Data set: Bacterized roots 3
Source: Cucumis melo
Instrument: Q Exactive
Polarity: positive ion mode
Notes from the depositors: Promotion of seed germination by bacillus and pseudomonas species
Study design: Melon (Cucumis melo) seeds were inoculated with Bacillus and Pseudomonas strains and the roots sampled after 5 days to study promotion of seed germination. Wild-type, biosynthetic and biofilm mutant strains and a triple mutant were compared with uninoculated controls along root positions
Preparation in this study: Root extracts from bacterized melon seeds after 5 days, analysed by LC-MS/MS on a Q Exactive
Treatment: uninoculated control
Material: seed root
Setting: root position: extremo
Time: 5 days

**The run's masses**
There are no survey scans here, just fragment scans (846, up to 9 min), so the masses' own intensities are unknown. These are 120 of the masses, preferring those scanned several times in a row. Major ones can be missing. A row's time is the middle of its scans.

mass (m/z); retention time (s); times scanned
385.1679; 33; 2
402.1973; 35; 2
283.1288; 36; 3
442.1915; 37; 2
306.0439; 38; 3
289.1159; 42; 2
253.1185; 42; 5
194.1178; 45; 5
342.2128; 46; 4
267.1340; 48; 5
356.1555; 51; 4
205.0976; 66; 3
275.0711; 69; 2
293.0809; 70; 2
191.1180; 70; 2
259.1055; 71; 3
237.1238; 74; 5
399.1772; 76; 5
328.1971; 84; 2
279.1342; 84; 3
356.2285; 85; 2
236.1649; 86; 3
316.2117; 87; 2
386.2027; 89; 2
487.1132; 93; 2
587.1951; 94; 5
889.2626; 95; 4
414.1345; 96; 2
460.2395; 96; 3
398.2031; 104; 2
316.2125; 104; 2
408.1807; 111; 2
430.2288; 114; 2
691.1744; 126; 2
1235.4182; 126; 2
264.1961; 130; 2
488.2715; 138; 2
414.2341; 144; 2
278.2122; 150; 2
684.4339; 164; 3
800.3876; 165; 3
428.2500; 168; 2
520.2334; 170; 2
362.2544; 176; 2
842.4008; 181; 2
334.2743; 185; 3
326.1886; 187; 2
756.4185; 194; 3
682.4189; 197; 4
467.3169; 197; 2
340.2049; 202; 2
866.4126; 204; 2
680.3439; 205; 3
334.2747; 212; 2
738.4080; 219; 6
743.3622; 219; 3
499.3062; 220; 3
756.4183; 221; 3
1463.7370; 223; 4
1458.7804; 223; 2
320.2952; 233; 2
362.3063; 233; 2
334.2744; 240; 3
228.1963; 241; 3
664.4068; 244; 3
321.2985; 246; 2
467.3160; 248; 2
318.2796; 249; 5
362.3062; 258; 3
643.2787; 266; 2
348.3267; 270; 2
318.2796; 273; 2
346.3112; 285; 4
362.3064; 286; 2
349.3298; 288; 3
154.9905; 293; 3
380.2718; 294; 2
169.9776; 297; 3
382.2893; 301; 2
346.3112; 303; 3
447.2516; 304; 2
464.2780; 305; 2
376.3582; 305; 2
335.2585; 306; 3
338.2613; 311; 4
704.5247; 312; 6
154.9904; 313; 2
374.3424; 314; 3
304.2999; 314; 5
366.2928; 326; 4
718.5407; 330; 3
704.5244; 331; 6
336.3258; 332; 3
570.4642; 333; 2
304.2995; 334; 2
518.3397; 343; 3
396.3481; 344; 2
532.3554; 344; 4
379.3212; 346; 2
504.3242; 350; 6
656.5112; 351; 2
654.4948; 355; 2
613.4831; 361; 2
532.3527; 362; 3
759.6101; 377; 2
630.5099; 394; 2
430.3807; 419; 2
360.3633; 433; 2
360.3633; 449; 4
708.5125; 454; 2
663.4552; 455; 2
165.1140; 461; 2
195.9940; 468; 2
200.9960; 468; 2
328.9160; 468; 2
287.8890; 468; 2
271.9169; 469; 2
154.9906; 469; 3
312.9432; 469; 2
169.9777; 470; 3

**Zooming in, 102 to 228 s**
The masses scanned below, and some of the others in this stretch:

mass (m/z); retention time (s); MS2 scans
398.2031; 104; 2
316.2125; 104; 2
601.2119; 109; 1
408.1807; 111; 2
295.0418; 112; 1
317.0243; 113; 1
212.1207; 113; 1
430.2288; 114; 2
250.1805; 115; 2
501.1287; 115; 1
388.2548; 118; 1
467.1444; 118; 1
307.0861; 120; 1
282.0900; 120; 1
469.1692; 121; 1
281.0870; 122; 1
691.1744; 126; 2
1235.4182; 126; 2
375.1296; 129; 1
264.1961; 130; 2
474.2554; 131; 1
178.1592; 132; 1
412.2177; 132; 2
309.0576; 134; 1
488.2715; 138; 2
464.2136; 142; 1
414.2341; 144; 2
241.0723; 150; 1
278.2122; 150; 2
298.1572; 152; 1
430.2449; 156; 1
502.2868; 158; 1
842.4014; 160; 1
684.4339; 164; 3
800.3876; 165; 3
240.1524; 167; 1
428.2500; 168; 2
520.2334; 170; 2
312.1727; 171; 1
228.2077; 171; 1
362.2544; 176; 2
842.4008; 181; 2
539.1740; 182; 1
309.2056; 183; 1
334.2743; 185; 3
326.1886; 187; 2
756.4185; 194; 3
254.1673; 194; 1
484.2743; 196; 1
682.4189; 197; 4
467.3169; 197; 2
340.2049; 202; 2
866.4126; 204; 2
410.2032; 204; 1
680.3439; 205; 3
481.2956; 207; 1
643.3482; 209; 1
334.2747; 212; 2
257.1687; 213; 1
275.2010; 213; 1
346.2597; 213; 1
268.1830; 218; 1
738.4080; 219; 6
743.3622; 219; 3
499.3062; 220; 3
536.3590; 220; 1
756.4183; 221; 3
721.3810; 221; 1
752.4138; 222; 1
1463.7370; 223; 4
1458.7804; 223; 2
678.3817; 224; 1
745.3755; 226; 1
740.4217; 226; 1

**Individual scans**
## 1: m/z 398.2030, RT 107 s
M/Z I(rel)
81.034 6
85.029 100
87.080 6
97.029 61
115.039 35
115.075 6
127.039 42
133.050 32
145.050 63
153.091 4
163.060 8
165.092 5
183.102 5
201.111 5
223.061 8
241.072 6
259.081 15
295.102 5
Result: Tentatively C=C(C)CCOC1OC(COC2OCC(O)C(O)C2O)C(O)C(O)C1O or a related isomer (C16H28O10, [M+NH4]+). Confidence 0.52.
Possible structures for C16H28O10 [M+NH4]+ (probability):
  C=C(C)CCOC1OC(COC2OCC(O)C(O)C2O)C(O)C(O)C1O: 0.08
  C=C(C)CCOC1OC(COC2OC(CO)C(O)C2O)C(O)C(O)C1O: 0.05
  CCC=CCOC1OC(COC2OCC(O)C(O)C2O)C(O)C(O)C1O: 0.05
  not listed: 0.82
Peak formulas, by exact mass:
  m/z 81.034 C5H5O+
  m/z 85.029 C4H5O2+
  m/z 87.080 C5H11O+
  m/z 97.029 C5H5O2+
  m/z 115.039 C5H7O3+
  m/z 115.075 C6H11O2+
  m/z 127.039 C6H7O3+
  m/z 133.050 C5H9O4+
  m/z 145.050 C6H9O4+
  m/z 163.060 C6H11O5+
  m/z 165.092 C10H13O2+
  m/z 183.102 C10H15O3+
  m/z 201.111 C10H17O4+
  m/z 295.102 C11H19O9+

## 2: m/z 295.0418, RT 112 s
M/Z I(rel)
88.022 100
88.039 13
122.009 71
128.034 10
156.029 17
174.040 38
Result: Tentative composition C9H15N2O5S2+. This ion alone may not settle the call. Confidence 0.72.
Peak formulas, by exact mass:
  m/z 88.022 C3H6NS+
  m/z 88.039 C3H6NO2+
  m/z 128.034 C5H6NO3+
  m/z 156.029 C6H6NO4+

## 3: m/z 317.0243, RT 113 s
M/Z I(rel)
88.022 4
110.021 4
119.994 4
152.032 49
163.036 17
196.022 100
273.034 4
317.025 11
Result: Tentative composition C9H14N2NaO5S2+. Confidence 0.73.
Peak formulas, by exact mass:
  m/z 152.032 C5H7NNaO3+
  m/z 317.025 C9H14N2NaO5S2+ (precursor)

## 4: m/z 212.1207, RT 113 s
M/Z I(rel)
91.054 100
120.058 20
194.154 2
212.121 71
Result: Ion C12H19ClN+, likely [M+H]+ of C12H18ClN; structure open. Confidence 0.73. Class: Benzene and substituted derivatives.
Possible structures for C12H18ClN [M+H]+ (probability):
  Mefenorex, CC(Cc1ccccc1)NCCCCl: 0.21
  not listed: 0.79
Peak formulas, by exact mass:
  m/z 91.054 C7H7+
  m/z 120.058 C5H11ClN+ loss of C7H8
  m/z 212.121 C12H19ClN+ (precursor)

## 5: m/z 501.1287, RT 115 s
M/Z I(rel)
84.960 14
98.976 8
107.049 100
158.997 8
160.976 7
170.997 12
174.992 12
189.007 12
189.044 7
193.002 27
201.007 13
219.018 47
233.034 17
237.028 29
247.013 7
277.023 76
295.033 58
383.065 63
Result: Likely metal adduct ion. Confidence 0.53.

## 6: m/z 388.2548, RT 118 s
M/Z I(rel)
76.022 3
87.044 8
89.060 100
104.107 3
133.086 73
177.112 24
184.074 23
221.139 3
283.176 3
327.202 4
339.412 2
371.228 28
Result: Likely Octaethylene glycol, OCCOCCOCCOCCOCCOCCOCCOCCO (C16H34O9, [M+NH4]+). Confidence 0.90. Class: Organooxygen compounds.
Possible structures for C16H34O9 [M+NH4]+ (probability):
  Octaethylene glycol, OCCOCCOCCOCCOCCOCCOCCOCCO: 0.90
  not listed: 0.10
Peak formulas, by exact mass:
  m/z 87.044 C4H7O2+
  m/z 89.060 C4H9O2+
  m/z 133.086 C6H13O3+
  m/z 177.112 C8H17O4+
  m/z 327.202 C14H31O8+ loss of C2H7NO
  m/z 371.228 C16H35O9+ loss of NH3

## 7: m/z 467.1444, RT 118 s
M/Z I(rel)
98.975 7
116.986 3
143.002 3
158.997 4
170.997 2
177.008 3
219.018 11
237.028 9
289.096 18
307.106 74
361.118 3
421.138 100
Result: Likely metal adduct ion. Confidence 0.72.

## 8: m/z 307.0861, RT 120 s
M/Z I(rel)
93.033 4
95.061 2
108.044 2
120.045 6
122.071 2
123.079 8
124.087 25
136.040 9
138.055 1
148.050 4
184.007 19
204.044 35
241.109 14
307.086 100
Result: Likely Cc1cc(C)nc(NS(=O)(=O)c2ccc(NC=O)cc2)n1 (C13H14N4O3S, [M+H]+). Confidence 0.73.
Possible structures for C13H14N4O3S [M+H]+ (probability):
  Cc1cc(C)nc(NS(=O)(=O)c2ccc(NC=O)cc2)n1: 0.73
  not listed: 0.27
Peak formulas, by exact mass:
  m/z 93.033 C6H5O+
  m/z 95.061 C5H7N2+
  m/z 108.044 C6H6NO+
  m/z 120.045 C7H6NO+
  m/z 122.071 C6H8N3+
  m/z 123.079 C6H9N3+•
  m/z 124.087 C6H10N3+
  m/z 136.040 C7H6NO2+
  m/z 138.055 C7H8NO2+
  m/z 148.050 C7H6N3O+
  m/z 184.007 C7H6NO3S+
  m/z 204.044 C6H10N3O3S+
  m/z 241.109 C13H13N4O+ loss of H2O2S
  m/z 307.086 C13H15N4O3S+ (precursor)

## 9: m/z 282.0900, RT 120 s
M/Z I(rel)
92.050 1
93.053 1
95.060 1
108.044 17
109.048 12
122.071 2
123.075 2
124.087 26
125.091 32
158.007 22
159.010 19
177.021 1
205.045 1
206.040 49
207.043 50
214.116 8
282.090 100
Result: Small ions: 124.087 C6H10N3+, 108.044 C6H6NO+.

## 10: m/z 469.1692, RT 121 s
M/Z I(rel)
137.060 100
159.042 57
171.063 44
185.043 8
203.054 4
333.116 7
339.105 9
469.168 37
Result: Likely CCC(C)(O)C(O)C(=O)OCc1ccc(OC2OC(CO)C(O)C(O)C2O)c(OC)c1 or a close isomer (C20H30O11, [M+Na]+). Confidence 0.75. Class: Organooxygen compounds.
Possible structures for C20H30O11 [M+Na]+ (probability):
  CCC(C)(O)C(O)C(=O)OCc1ccc(OC2OC(CO)C(O)C(O)C2O)c(OC)c1: 0.23
  not listed: 0.77
Peak formulas, by exact mass:
  m/z 137.060 C8H9O2+
  m/z 159.042 C8H8NaO2+
  m/z 171.063 C6H12NaO4+
  m/z 185.043 C6H10NaO5+
  m/z 333.116 C12H22NaO9+
  m/z 339.105 C14H20NaO8+
  m/z 469.168 C20H30NaO11+ (precursor)

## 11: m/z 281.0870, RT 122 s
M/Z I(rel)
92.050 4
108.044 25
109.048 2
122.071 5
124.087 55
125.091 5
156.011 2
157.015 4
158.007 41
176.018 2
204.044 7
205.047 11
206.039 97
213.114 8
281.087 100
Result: Small ions: 124.087 C6H10N3+, 122.071 C6H8N3+, 108.044 C6H6NO+.

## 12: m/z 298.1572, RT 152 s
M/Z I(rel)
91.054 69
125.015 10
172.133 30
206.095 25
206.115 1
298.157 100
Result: Tentative composition C16H25ClNO2+. Confidence 0.62.
Peak formulas, by exact mass:
  m/z 91.054 C7H7+
  m/z 125.015 C7H6Cl+
  m/z 172.133 C9H18NO2+
  m/z 206.095 C9H17ClNO2+ loss of C7H8
  m/z 298.157 C16H25ClNO2+ (precursor)

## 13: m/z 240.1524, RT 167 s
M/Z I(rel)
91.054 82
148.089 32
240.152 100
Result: Ion C14H23ClN+, likely [M+H]+ of C14H22ClN; structure open. Confidence 0.81. Class: Benzene and substituted derivatives.
Peak formulas, by exact mass:
  m/z 91.054 C7H7+
  m/z 148.089 C7H15ClN+ loss of C7H8
  m/z 240.152 C14H23ClN+ (precursor)

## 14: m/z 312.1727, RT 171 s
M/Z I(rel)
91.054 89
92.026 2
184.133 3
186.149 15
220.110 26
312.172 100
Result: Small ions: 91.054 C7H7+. Often a marker: 91.054 (benzyl or tropylium); isomers are possible. Candidate ion formulas, none certain: C17H27ClNO2+, score 0.38.

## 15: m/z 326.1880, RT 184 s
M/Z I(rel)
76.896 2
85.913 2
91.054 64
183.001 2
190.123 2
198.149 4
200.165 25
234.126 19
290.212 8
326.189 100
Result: Neutral losses: HCl to 290.212. Small ions: 91.054 C7H7+. Often a marker: 91.054 (benzyl or tropylium); isomers are possible. Candidate ion formulas, none certain: C18H29ClNO2+, score 0.14.

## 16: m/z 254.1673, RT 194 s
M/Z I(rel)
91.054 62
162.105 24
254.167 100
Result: Ion C15H25ClN+, likely [M+H]+ of C15H24ClN; structure open. Confidence 0.84.
Peak formulas, by exact mass:
  m/z 91.054 C7H7+
  m/z 162.105 C8H17ClN+ loss of C7H8
  m/z 254.167 C15H25ClN+ (precursor)

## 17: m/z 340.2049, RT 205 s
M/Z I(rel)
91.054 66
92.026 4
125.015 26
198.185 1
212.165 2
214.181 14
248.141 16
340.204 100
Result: Small ions: 91.054 C7H7+. Often a marker: 91.054 (benzyl or tropylium); isomers are possible. Candidate ion formulas, none certain: C19H31ClNO2+, score 0.10.

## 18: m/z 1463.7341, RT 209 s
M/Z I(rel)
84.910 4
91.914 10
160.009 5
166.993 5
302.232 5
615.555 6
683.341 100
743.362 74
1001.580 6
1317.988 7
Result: The ion is C76H112NaO26+. This ion alone may not settle the call. Some main peaks are unassigned, so the spectrum may be mixed.

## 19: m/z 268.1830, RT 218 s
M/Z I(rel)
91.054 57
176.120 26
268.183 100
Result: Ion C16H27ClN+, likely [M+H]+ of C16H26ClN; structure open. Confidence 0.90. Class: Benzene and substituted derivatives.
Possible structures for C16H26ClN [M+H]+ (probability):
  N-benzyl-N-(2-chloroethyl)heptan-1-amine, CCCCCCCN(CCCl)Cc1ccccc1: 0.35
  N-benzyl-6-chloro-N-propan-2-ylhexan-1-amine, CC(C)N(CCCCCCCl)Cc1ccccc1: 0.03
  not listed: 0.62
Peak formulas, by exact mass:
  m/z 91.054 C7H7+
  m/z 176.120 C9H19ClN+ loss of C7H8
  m/z 268.183 C16H27ClN+ (precursor)

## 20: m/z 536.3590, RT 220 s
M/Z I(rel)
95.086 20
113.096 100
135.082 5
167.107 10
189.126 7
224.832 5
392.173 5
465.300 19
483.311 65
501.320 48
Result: [M+NH4]+ of C30H46O7; best candidate, uncertain: Cucurbitacin R, CC(C)(O)CCC(=O)C(C)(O)C1C(O)CC2(C)C3CC=C4C(CC(O)C(=O)C4(C)C)C3(C)C(=O)CC12C. Confidence 0.54. Class: Steroids and steroid derivatives.
Possible structures for C30H46O7 [M+NH4]+ (probability):
  Cucurbitacin R, CC(C)(O)CCC(=O)C(C)(O)C1C(O)CC2(C)C3CC=C4C(CC(O)C(=O)C4(C)C)C3(C)C(=O)CC12C: 0.54
  not listed: 0.46
Peak formulas, by exact mass:
  m/z 95.086 C7H11+
  m/z 113.096 C7H13O+
  m/z 167.107 C10H15O2+
  m/z 465.300 C30H41O4+
  m/z 483.311 C30H43O5+ loss of 2 H2O + NH3
  m/z 501.320 C30H45O6+ loss of H2O + NH3

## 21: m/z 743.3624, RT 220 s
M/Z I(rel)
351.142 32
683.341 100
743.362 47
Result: Likely Cucurbitacin B 2-O-beta-D-glucoside, CC(=O)OC(C)(C)C=CC(=O)C(C)(O)C1C(O)CC2(C)C3CC=C4C(CC(OC5OC(CO)C(O)C(O)C5O)C(=O)C4(C)C)C3(C)C(=O)CC12C or a close isomer (C38H56O13, [M+Na]+). Confidence 0.87. Class: Steroids and steroid derivatives.
Possible structures for C38H56O13 [M+Na]+ (probability):
  Cucurbitacin B 2-O-beta-D-glucoside, CC(=O)OC(C)(C)C=CC(=O)C(C)(O)C1C(O)CC2(C)C3CC=C4C(CC(OC5OC(CO)C(O)C(O)C5O)C(=O)C4(C)C)C3(C)C(=O)CC12C: 0.49
  CC(=O)OC(C)(C)C=CC(=O)C(C)(O)C1C(OC2OC(CO)C(O)C(O)C2O)CC2(C)C3CC=C4C(CC(O)C(=O)C4(C)C)C3(C)C(=O)CC12C: 0.05
  CC(=O)OC(C)(C)C=CC(=O)C(C)(O)C1C(O)CC2(C)C3CC=C4C(CC5OC6OC(CO)C(O)C(O)C6OC5(O)C4(C)C)C3(C)C(=O)CC12C: 0.05
  not listed: 0.41
Peak formulas, by exact mass:
  m/z 351.142 C16H24NaO7+
  m/z 683.341 C36H52NaO11+ loss of C2H4O2
  m/z 743.362 C38H56NaO13+ (precursor)

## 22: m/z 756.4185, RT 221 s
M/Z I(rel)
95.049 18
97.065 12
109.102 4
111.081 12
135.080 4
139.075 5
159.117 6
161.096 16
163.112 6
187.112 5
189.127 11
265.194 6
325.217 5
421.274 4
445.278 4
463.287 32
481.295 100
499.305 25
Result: Ion C38H62NO14+, likely [M+NH4]+ of C38H58O14; structure open.

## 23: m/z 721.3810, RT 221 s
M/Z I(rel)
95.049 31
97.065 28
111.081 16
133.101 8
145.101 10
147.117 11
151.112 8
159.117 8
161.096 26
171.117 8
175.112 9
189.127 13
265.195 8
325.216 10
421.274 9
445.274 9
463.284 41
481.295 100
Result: Elutes with scan 21, and together they fit one molecule, C38H56O13, as [M+Na]+ there and [M+H]+ here. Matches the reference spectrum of Cucurbitacin B 2-O-beta-D-glucoside. Formula C38H56O13, ion [M+H]+, structure O1C(CO)C(O)C(O)C(O)C1OC1CC2C(=CCC3C2(C)C(=O)CC2(C)C(C(C)(O)C(=O)C=CC(C)(C)OC(C)=O)C(O)CC32C)C(C)(C)C1=O. Stereochemistry is not determined.
Peak formulas, by exact mass:
  m/z 95.049 C6H7O+
  m/z 97.065 C6H9O+
  m/z 111.081 C7H11O+
  m/z 133.101 C10H13+
  m/z 145.101 C11H13+
  m/z 147.117 C11H15+
  m/z 151.112 C10H15O+
  m/z 159.117 C12H15+
  m/z 161.096 C11H13O+
  m/z 171.117 C13H15+
  m/z 175.112 C12H15O+
  m/z 189.127 C13H17O+
  m/z 265.195 C20H25+
  m/z 325.216 C22H29O2+
  m/z 421.274 C28H37O3+
  m/z 463.284 C30H39O4+
  m/z 481.295 C30H41O5+

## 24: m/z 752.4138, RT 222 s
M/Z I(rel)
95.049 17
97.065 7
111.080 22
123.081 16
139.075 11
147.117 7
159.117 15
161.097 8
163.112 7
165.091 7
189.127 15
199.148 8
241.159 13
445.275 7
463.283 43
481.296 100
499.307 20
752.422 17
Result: Small ions: 165.091 C10H13O2+, 163.112 C11H15O+, 159.117 C12H15+, 147.117 C11H15+, 123.081 C8H11O+, 111.080 C7H11O+, 97.065 C6H9O+, 95.049 C6H7O+.

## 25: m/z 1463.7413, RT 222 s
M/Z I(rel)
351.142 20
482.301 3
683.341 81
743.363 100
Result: Elutes with scan 21, and the two masses fit one molecule, C38H56O13, as [M+Na]+ there and [2M+Na]+ here. The ion is then C76H112NaO26+.

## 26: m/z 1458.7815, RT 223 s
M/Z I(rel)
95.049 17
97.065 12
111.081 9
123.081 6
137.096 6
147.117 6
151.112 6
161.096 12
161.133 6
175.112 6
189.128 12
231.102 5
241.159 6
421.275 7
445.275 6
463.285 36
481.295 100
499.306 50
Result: Tentatively Cucurbitacin B 2-O-beta-D-glucoside, CC(=O)OC(C)(C)C=CC(=O)C(C)(O)C1C(O)CC2(C)C3CC=C4C(CC(OC5OC(CO)C(O)C(O)C5O)C(=O)C4(C)C)C3(C)C(=O)CC12C or a related isomer (C38H56O13, [2M+NH4]+). Confidence 0.69. Class: Steroids and steroid derivatives. This ion alone may not settle the call.
Peak formulas, by exact mass:
  m/z 95.049 C6H7O+
  m/z 97.065 C6H9O+
  m/z 111.081 C7H11O+
  m/z 123.081 C8H11O+
  m/z 137.096 C9H13O+
  m/z 147.117 C11H15+
  m/z 151.112 C10H15O+
  m/z 161.096 C11H13O+
  m/z 161.133 C12H17+
  m/z 175.112 C12H15O+
  m/z 189.128 C13H17O+
  m/z 231.102 C14H15O3+
  m/z 241.159 C17H21O+
  m/z 421.275 C28H37O3+
  m/z 445.275 C30H37O3+
  m/z 463.285 C30H39O4+
  m/z 481.295 C30H41O5+
  m/z 499.306 C30H43O6+

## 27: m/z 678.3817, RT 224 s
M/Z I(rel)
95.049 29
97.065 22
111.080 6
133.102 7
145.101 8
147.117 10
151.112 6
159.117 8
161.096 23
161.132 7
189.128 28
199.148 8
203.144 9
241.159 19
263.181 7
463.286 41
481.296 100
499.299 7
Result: Small ions: 161.132 C12H17+, 159.117 C12H15+, 151.112 C10H15O+, 147.117 C11H15+, 145.101 C11H13+, 133.102 C10H13+, 111.080 C7H11O+, 97.065 C6H9O+, 95.049 C6H7O+. Candidate ion formulas, none certain: C43H52NO6+, score 0.09.

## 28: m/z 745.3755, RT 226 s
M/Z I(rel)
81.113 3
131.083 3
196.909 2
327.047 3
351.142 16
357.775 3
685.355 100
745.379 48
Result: Tentative composition C38H58NaO13+. This scan alone may not settle the call. Confidence 0.87.
Possible structures for C38H58O13 [M+Na]+ (probability):
  Arvenin II, CC(=O)OC(C)(C)CCC(=O)C(C)(O)C1C(O)CC2(C)C3CC=C4C(CC(OC5OC(CO)C(O)C(O)C5O)C(=O)C4(C)C)C3(C)C(=O)CC12C: 0.12
  not listed: 0.88
Peak formulas, by exact mass:
  m/z 351.142 C16H24NaO7+
  m/z 685.355 C36H54NaO11+ loss of C2H4O2
  m/z 745.379 C38H58NaO13+ (precursor)

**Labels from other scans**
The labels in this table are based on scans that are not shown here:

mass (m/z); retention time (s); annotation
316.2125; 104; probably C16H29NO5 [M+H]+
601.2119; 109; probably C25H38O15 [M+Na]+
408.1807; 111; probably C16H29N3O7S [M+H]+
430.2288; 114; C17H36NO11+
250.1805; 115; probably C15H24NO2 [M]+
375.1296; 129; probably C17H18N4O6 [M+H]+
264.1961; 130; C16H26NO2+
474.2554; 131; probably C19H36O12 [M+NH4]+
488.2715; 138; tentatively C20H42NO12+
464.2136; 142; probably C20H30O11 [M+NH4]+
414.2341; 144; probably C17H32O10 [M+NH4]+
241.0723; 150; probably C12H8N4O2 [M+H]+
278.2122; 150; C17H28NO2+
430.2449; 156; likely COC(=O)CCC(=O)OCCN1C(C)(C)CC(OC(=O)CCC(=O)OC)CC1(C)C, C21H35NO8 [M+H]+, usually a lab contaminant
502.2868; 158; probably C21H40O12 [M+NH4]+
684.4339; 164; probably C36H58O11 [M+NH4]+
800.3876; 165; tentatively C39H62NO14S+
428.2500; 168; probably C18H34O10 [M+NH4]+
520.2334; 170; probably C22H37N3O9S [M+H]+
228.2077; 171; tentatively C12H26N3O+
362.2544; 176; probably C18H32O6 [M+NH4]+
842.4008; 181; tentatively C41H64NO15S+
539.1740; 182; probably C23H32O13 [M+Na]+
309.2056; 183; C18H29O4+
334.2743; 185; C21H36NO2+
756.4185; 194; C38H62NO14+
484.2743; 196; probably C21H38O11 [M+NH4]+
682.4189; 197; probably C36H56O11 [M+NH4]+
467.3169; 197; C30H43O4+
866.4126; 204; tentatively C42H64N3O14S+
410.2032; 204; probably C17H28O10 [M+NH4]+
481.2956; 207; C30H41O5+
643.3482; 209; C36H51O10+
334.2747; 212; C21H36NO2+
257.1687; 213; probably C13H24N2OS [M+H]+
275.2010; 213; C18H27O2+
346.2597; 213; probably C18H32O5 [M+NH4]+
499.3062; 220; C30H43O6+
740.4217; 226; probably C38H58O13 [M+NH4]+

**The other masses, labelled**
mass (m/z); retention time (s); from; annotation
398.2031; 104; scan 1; tentatively C=C(C)CCOC1OC(COC2OCC(O)C(O)C2O)C(O)C(O)C1O or an isomer, C16H28O10 [M+NH4]+
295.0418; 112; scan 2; tentatively C9H15N2O5S2+
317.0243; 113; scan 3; tentatively C9H14N2NaO5S2+
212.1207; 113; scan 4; probably C12H18ClN [M+H]+
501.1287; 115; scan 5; probably a metal adduct ion
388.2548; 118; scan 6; likely Octaethylene glycol, C16H34O9 [M+NH4]+, usually a lab contaminant
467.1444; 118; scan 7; probably a metal adduct ion
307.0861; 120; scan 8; likely Cc1cc(C)nc(NS(=O)(=O)c2ccc(NC=O)cc2)n1, C13H14N4O3S [M+H]+
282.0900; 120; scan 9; not assigned
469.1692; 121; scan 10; likely CCC(C)(O)C(O)C(=O)OCc1ccc(OC2OC(CO)C(O)C(O)C2O)c(OC)c1 or an isomer, C20H30O11 [M+Na]+
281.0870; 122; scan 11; not assigned
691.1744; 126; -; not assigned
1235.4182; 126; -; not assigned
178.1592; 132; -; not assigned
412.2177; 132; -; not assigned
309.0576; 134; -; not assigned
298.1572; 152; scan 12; tentatively C16H25ClNO2+
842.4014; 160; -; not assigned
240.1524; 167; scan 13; probably C14H22ClN [M+H]+
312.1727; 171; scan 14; not assigned
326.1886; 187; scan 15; not assigned
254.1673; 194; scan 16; probably C15H24ClN [M+H]+
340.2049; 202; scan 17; not assigned
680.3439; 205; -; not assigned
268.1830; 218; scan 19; probably C16H26ClN [M+H]+
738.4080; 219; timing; probably [M+NH4]+ of the molecule that gives 721.3810 (putatively Cucurbitacin B 2-O-beta-D-glucoside or an isomer)
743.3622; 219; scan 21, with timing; probably [M+Na]+ of the molecule that gives 721.3810 (putatively Cucurbitacin B 2-O-beta-D-glucoside or an isomer)
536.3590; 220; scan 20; tentatively Cucurbitacin R, C30H46O7 [M+NH4]+
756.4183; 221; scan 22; probably C38H58O14 [M+NH4]+
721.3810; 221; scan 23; putatively Cucurbitacin B 2-O-beta-D-glucoside or an isomer, C38H56O13 [M+H]+
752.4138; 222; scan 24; not assigned
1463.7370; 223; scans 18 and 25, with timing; probably [2M+Na]+ of the molecule that gives 721.3810 (putatively Cucurbitacin B 2-O-beta-D-glucoside or an isomer)
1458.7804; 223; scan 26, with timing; probably [2M+NH4]+ of the molecule that gives 721.3810 (putatively Cucurbitacin B 2-O-beta-D-glucoside or an isomer)
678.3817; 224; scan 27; not assigned
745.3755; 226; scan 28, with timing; probably [M+Na]+ of the molecule that gives 740.4217 (C38H58O13)

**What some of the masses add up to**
- At 221 s, 5 masses probably come from one molecule, putatively Cucurbitacin B 2-O-beta-D-glucoside or an isomer (C38H56O13): 721.3810 [M+H]+, 743.3622 [M+Na]+, 738.4080 [M+NH4]+, 1463.7370 [2M+Na]+ and 1458.7804 [2M+NH4]+.
- At 226 s, 2 masses probably come from one molecule, C38H58O13: 740.4217 [M+NH4]+ and 745.3755 [M+Na]+.